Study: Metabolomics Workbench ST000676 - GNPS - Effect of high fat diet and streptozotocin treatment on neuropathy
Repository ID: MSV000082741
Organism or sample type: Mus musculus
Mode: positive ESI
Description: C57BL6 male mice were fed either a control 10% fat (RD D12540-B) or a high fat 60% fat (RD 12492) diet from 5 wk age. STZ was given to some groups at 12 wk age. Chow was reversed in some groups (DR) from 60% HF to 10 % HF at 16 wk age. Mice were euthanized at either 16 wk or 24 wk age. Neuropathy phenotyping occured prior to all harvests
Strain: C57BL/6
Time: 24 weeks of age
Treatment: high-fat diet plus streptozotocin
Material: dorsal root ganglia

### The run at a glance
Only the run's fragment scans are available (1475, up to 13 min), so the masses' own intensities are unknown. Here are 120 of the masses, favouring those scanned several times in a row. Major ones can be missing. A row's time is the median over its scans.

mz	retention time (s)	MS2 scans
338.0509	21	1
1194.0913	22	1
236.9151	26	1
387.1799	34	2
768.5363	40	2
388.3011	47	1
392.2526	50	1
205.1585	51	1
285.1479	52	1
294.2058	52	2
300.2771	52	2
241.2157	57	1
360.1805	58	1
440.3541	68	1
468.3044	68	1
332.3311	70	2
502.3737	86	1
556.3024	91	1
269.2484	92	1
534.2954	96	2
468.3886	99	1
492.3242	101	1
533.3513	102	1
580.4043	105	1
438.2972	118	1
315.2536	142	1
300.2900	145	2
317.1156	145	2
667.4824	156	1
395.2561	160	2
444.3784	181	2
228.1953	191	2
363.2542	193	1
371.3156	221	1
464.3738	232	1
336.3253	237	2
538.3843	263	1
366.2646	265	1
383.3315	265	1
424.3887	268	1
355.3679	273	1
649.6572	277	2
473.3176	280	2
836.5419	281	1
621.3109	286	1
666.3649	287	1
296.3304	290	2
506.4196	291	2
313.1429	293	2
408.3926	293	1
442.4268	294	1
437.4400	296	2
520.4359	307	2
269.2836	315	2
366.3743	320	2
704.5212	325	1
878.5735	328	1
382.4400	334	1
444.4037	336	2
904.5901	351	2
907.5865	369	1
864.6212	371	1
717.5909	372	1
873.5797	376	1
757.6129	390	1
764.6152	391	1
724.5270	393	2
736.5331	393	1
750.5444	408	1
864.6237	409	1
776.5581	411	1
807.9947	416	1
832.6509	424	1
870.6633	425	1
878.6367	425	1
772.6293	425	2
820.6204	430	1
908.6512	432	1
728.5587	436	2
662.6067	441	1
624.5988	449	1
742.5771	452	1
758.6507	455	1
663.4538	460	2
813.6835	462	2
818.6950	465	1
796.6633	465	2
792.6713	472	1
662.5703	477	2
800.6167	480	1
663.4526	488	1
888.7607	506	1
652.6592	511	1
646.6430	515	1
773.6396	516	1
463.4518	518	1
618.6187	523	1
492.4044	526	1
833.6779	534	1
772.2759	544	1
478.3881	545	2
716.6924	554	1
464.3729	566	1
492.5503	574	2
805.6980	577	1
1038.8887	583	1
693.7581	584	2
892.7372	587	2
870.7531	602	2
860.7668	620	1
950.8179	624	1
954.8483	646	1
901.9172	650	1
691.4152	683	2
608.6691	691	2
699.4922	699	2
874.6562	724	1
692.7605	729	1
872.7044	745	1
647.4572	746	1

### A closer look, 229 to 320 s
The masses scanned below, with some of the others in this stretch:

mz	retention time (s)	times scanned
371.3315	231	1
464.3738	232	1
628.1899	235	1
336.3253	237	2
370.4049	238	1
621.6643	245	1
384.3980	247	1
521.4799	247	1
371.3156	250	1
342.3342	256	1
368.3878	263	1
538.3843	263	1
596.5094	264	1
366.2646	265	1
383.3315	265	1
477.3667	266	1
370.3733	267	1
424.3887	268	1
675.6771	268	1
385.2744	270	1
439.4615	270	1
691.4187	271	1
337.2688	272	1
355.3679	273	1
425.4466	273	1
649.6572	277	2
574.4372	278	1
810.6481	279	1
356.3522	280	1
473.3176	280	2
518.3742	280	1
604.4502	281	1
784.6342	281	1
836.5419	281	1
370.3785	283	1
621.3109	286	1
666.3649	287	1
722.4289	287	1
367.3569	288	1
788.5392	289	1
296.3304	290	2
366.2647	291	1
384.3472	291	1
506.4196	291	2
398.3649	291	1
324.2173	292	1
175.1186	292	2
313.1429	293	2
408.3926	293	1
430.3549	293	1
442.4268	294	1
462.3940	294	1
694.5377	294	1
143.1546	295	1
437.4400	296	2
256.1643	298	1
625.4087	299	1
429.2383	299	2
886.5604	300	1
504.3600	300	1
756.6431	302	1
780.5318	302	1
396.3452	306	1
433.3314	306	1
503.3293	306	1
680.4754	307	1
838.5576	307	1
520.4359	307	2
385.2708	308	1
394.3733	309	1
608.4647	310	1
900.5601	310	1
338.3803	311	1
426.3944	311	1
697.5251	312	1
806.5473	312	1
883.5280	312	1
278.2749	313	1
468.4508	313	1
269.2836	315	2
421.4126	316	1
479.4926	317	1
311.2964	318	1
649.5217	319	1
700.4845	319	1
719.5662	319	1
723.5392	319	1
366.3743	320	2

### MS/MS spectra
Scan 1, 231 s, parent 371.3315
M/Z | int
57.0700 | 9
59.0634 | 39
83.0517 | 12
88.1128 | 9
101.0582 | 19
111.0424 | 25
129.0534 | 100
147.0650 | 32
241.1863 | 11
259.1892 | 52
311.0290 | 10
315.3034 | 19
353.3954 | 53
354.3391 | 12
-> Low-mass fragments fit 88.1128 C5H14N+, 57.0700 C4H9+. Formula: undetermined. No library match.

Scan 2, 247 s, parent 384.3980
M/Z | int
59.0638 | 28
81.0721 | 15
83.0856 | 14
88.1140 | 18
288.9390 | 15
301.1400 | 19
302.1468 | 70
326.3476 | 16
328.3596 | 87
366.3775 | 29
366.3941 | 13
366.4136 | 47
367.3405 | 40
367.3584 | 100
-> Low-mass fragments fit 83.0856 C6H11+. Formula: undetermined. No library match.

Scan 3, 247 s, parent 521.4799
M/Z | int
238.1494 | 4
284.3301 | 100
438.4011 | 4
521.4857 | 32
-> Tentative formulas, best first: C36H61N2+ 0.15. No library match.

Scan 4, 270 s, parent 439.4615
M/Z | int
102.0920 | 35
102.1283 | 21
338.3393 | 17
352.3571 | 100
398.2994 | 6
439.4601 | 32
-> Low-mass fragments fit 102.1283 C6H16N+, 102.0920 C5H12NO+. Tentative formulas, best first: C28H59N2O+ 0.44. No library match.

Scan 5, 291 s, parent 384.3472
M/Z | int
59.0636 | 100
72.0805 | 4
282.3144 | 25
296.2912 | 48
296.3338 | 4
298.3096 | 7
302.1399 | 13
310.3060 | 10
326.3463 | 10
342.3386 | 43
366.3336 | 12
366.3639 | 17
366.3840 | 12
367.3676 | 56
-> Ion formula probably C23H46NO3+.

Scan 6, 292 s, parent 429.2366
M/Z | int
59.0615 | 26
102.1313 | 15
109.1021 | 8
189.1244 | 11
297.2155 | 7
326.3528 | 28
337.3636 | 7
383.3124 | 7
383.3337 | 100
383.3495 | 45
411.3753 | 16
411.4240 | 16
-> Low-mass fragments fit 109.1021 C8H13+, 59.0615 C2H7N2+. Formula: undetermined. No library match.

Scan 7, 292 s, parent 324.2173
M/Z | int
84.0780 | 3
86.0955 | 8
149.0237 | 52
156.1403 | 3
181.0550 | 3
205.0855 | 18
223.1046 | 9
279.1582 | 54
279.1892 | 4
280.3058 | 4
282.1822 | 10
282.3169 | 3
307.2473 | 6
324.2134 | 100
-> The ion is C18H30NO4+. A better scan would help confirm this. (p = 0.96).
Peak assignments: 86.0955 C5H12N+; 149.0237 C8H5O3+; 279.1582 C16H23O4+ (loss of C2H7N); 282.1822 C16H26O4+•

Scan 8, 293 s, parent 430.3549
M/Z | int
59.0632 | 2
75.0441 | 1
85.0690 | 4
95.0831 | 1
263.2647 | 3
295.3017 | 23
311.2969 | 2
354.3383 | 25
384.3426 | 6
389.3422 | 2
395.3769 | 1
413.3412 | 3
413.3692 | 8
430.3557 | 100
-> Low-mass fragments fit 75.0441 C3H7O2+. Formula: undetermined. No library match.

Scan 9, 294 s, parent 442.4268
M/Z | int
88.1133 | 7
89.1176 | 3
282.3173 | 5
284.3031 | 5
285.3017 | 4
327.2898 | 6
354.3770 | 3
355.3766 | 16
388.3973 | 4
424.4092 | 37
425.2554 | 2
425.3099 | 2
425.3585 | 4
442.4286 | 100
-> The ion is C27H56NO3+. A better scan would help confirm this.

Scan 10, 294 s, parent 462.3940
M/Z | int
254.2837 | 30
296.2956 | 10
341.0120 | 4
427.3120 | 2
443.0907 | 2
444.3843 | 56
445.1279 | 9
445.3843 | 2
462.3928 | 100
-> Ion C29H52NO3+, likely [M+H]+ of C29H51NO3; structure open. (p = 0.71).
Peak assignments: 254.2837 C17H36N+; 296.2956 C19H38NO+; 444.3843 C29H50NO2+ (loss of H2O); 462.3928 C29H52NO3+ precursor

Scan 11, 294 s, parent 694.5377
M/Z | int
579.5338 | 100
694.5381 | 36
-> Ion formula probably C37H77NO8P+. A better scan would help confirm this.

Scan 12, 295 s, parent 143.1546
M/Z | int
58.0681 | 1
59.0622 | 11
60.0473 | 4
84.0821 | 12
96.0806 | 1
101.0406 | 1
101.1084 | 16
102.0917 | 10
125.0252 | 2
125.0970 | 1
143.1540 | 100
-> Ion formula probably C8H19N2+. The call may need more than this one scan.

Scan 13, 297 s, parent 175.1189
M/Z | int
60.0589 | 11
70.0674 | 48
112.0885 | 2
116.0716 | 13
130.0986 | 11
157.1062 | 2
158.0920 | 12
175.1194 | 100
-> [M+H]+, C6H14N4O2, N=C(N)NCCCC(N)C(=O)O, Arginine [level 2] No standard was run, so an isomer is possible.
Peak assignments: 116.0716 C5H10NO2+ (piece *CCCC(N)C(=O)O); 130.0986 C5H12N3O+ (loss of CH3NO); 158.0920 C6H12N3O2+ (loss of NH3); 175.1194 C6H15N4O2+ precursor

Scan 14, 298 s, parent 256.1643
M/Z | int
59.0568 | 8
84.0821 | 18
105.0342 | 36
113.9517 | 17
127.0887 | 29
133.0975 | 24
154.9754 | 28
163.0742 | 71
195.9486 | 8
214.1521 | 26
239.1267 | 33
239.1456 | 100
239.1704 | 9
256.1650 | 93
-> Ion formula probably C12H22N3O3+. A better scan would help confirm this.

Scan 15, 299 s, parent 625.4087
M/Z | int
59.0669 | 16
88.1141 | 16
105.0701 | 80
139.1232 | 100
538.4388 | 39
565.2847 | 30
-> Low-mass fragments fit 139.1232 C8H15N2+, 105.0701 C8H9+. Formula: undetermined. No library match.

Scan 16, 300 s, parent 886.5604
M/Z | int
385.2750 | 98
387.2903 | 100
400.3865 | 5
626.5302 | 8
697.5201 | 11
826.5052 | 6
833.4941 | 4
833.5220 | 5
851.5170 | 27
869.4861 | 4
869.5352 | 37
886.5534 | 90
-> Mass differences fit NH3 to 869.5352. Formula: undetermined. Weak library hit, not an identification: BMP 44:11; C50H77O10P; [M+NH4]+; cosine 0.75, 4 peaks. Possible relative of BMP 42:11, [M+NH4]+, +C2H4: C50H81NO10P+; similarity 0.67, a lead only.

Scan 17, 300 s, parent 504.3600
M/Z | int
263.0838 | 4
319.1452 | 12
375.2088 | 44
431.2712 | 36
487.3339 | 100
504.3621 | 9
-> Ion formula probably C30H51NO3P+. Another ion of the same compound would help confirm this. (p = 0.86).
Peak assignments: 263.0838 C14H16O3P+; 319.1452 C18H24O3P+; 375.2088 C22H32O3P+; 431.2712 C26H40O3P+ (loss of C4H11N); 487.3339 C30H48O3P+ (loss of NH3); 504.3621 C30H51NO3P+ precursor

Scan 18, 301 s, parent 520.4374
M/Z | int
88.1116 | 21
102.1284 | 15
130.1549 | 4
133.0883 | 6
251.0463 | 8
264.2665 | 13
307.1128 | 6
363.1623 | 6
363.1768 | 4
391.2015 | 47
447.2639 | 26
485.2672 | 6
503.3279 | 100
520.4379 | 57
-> Low-mass fragments fit 102.1284 C6H16N+, 88.1116 C5H14N+. Formula: undetermined. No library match.

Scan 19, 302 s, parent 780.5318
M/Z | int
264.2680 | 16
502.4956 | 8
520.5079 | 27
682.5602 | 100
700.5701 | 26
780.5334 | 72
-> Ion C40H78NO11S+, likely [M+H]+ of C40H77NO11S; structure open. (p = 0.97). Likely class: Sphingolipids.
Peak assignments: 264.2680 C18H34N+; 502.4956 C34H64NO+; 520.5079 C34H66NO2+; 682.5602 C40H76NO7+ (loss of H2O4S); 700.5701 C40H78NO8+ (loss of SO3); 780.5334 C40H78NO11S+ precursor

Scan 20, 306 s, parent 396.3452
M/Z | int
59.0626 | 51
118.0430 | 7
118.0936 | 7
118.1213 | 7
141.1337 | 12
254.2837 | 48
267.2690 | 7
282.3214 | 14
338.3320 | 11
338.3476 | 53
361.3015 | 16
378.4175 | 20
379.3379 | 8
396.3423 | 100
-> Ion formula probably C24H46NO3+. A better scan would help confirm this.

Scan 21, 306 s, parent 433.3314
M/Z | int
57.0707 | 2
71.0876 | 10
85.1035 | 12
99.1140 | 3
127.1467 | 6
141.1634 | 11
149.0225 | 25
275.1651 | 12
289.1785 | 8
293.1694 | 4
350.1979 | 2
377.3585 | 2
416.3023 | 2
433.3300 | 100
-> Ion C27H45O4+, likely [M+H]+ of C27H44O4; structure open. A better scan would help confirm this. (p = 0.92).
Structure candidates for C27H44O4 [M+H]+, most likely first: 2-O-decyl 1-O-nonyl benzene-1,2-dicarboxylate, CCCCCCCCCCOC(=O)c1ccccc1C(=O)OCCCCCCCCC (13%); something else (87%)
Peak assignments: 57.0707 C4H9+; 141.1634 C10H21+; 149.0225 C8H5O3+; 275.1651 C17H23O3+; 289.1785 C18H25O3+; 433.3300 C27H45O4+ precursor

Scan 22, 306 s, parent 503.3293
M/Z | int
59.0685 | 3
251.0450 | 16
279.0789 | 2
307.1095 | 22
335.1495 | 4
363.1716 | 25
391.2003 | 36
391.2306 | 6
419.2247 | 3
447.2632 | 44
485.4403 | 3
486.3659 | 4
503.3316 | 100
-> Ion formula probably C30H48O4P+. Another ion of the same compound would help confirm this.

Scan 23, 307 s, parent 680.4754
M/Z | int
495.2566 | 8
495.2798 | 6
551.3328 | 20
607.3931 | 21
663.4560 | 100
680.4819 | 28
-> Likely Tris(2,4-di-tert-butylphenyl)phosphate, CC(C)(C)c1ccc(OP(=O)(Oc2ccc(C(C)(C)C)cc2C(C)(C)C)Oc2ccc(C(C)(C)C)cc2C(C)(C)C)c(C(C)(C)C)c1 or a close isomer (C42H63O4P, [M+NH4]+). (p = 0.76). Likely class: Organic phosphoric acids and derivatives.
Structure candidates for C42H63O4P [M+NH4]+, most likely first: Tris(2,4-di-tert-butylphenyl)phosphate, CC(C)(C)c1ccc(OP(=O)(Oc2ccc(C(C)(C)C)cc2C(C)(C)C)Oc2ccc(C(C)(C)C)cc2C(C)(C)C)c(C(C)(C)C)c1 (36%); tris(3,5-ditert-butylphenyl) phosphate, CC(C)(C)c1cc(OP(=O)(Oc2cc(C(C)(C)C)cc(C(C)(C)C)c2)Oc2cc(C(C)(C)C)cc(C(C)(C)C)c2)cc(C(C)(C)C)c1 (4%); something else (60%)
Peak assignments: 607.3931 C38H56O4P+ (loss of C4H11N); 663.4560 C42H64O4P+ (loss of NH3); 680.4819 C42H67NO4P+ precursor

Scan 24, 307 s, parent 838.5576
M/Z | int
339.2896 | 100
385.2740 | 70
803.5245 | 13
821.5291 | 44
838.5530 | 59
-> Mass differences fit H2O + NH3 to 803.5245. Formula: undetermined. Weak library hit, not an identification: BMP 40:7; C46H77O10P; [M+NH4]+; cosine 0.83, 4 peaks.

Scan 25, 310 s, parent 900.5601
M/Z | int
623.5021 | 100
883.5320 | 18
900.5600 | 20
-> Ion C47H83NO13P+, likely [M+NH4]+ of C47H79O13P; structure open. (p = 0.90). Likely class: Glycerophospholipids.
Peak assignments: 883.5320 C47H80O13P+ (loss of NH3); 900.5600 C47H83NO13P+ precursor

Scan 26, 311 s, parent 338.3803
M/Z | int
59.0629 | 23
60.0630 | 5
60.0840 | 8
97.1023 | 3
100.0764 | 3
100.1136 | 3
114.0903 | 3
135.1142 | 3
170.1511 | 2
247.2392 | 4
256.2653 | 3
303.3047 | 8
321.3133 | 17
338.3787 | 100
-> Low-mass fragments fit 100.0764 C5H10NO+, 97.1023 C7H13+. Formula: undetermined. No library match.

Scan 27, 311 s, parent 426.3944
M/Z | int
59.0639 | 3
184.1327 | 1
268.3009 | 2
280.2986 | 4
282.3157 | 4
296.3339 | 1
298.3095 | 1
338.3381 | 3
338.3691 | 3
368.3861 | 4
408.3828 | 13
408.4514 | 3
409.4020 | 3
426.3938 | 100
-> Ion C26H52NO3+, likely [M+H]+ of C26H51NO3; structure open. A better scan would help confirm this. (p = 0.76).
Peak assignments: 184.1327 C10H18NO2+; 268.3009 C18H38N+; 280.2986 C19H38N+; 282.3157 C19H40N+; 298.3095 C19H40NO+; 408.3828 C26H50NO2+ (loss of H2O); 426.3938 C26H52NO3+ precursor

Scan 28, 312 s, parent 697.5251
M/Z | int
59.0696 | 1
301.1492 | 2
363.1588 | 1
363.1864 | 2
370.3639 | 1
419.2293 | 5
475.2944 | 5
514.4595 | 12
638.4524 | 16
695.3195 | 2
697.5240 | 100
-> Likely the lipid SM 32:1;O2 (C37H75N2O6P, [M+Na]+). A better scan would help confirm this. (p = 0.71).
Peak assignments: 638.4524 C34H66NNaO6P+ (loss of C3H9N); 697.5240 C37H75N2NaO6P+ precursor

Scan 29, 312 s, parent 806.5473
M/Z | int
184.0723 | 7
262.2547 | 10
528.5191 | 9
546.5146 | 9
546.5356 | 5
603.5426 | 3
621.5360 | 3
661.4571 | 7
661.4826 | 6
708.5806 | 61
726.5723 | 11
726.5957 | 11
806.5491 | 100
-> A weak lead: SHexCer 36:2;O2, C42H79NO11S, [M+H]+. (p = 0.50).
Peak assignments: 262.2547 C18H32N+; 528.5191 C33H70NOS+; 546.5146 C40H66+•; 661.4826 C40H69O5S+; 708.5806 C42H78NO7+ (loss of H2O4S); 806.5491 C42H80NO11S+ precursor

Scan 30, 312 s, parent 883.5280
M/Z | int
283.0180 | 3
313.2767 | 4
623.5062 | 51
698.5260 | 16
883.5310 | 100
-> Comes out with scan 25, and the two masses fit one molecule, C47H79O13P, as [M+NH4]+ there and [M+H]+ here. So this ion is probably C47H80O13P+.
Peak assignments: 698.5260 C40H75O7P+•; 883.5310 C47H80O13P+ precursor

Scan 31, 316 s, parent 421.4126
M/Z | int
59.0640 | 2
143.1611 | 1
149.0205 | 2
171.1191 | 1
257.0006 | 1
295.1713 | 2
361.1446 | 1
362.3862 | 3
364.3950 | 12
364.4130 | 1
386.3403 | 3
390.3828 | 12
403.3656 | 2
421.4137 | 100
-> Ion formula probably C27H53N2O+. A better scan would help confirm this.

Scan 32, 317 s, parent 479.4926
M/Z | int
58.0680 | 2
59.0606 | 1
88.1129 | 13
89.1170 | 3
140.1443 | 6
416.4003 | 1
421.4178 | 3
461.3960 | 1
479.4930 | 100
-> Ion formula probably C31H63N2O+. (p = 0.62).
Peak assignments: 59.0606 C2H7N2+; 88.1129 C5H14N+; 140.1443 C9H18N+; 421.4178 C27H53N2O+ (loss of C4H10); 479.4930 C31H63N2O+ precursor

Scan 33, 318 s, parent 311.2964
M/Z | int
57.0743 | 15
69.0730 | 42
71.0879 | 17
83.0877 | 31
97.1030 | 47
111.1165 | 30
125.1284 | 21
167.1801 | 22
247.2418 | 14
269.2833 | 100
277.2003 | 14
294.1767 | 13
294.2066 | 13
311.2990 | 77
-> Low-mass fragments fit 167.1801 C12H23+, 111.1165 C8H15+. Formula: undetermined. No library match.

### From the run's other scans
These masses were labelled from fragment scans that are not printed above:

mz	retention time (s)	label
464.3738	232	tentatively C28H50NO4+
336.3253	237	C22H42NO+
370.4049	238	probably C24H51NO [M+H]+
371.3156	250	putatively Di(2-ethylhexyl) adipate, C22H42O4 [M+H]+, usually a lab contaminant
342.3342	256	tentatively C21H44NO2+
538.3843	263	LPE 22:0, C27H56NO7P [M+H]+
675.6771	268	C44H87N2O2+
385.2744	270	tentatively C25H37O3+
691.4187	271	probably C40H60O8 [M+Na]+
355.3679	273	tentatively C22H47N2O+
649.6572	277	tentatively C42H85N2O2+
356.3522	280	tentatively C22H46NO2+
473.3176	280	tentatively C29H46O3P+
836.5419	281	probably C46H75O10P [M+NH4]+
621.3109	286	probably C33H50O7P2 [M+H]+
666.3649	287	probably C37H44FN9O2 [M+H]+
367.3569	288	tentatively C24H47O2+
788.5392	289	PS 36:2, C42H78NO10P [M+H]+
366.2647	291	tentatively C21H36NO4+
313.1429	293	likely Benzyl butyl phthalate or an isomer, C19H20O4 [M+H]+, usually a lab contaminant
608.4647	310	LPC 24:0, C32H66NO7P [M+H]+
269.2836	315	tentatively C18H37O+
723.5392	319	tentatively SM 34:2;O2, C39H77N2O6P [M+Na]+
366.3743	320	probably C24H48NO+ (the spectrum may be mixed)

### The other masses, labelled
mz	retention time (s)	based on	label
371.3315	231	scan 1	no label
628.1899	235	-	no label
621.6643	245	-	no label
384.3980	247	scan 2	no label
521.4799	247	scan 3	no label
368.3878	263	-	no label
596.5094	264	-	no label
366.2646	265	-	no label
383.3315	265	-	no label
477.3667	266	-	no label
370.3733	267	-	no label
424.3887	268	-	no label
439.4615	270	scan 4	no label
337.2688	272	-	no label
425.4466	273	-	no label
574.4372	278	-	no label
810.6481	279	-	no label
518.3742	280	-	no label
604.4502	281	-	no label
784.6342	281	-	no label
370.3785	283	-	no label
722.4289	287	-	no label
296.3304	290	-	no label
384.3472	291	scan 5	tentatively C23H46NO3+
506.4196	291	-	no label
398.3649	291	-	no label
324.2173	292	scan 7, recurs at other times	probably C18H30NO4+ (perhaps background, or a peak's tail)
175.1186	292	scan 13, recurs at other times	putatively Arginine, C6H14N4O2 [M+H]+ (perhaps background, or a peak's tail)
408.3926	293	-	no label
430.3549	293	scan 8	no label
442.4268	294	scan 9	probably C27H56NO3+
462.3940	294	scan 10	probably C29H51NO3 [M+H]+
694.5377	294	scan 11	tentatively C37H77NO8P+
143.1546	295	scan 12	tentatively C8H19N2+
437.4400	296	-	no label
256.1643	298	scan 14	tentatively C12H22N3O3+
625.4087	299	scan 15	no label
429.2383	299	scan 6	no label
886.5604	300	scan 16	no label
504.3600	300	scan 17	tentatively C30H51NO3P+
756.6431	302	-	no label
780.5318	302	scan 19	probably C40H77NO11S [M+H]+
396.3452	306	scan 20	tentatively C24H46NO3+
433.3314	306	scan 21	probably C27H44O4 [M+H]+
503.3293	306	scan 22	tentatively C30H48O4P+
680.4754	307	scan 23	likely Tris(2,4-di-tert-butylphenyl)phosphate or an isomer, C42H63O4P [M+NH4]+, usually a lab contaminant
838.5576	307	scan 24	no label
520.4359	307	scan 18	no label
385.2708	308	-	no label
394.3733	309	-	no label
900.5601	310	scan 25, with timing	probably [M+NH4]+ of the molecule that gives 883.5280 (C47H79O13P)
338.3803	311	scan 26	no label
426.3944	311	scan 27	probably C26H51NO3 [M+H]+
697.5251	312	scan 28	likely SM 32:1;O2, C37H75N2O6P [M+Na]+
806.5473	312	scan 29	tentatively SHexCer 36:2;O2, C42H79NO11S [M+H]+
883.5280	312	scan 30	probably C47H79O13P [M+H]+
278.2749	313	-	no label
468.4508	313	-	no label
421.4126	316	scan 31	tentatively C27H53N2O+
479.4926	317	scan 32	tentatively C31H63N2O+
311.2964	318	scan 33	no label
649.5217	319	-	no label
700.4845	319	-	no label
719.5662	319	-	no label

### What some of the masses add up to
- At 312 s, 2 masses probably come from one molecule, C47H79O13P: 883.5280 [M+H]+ and 900.5601 [M+NH4]+.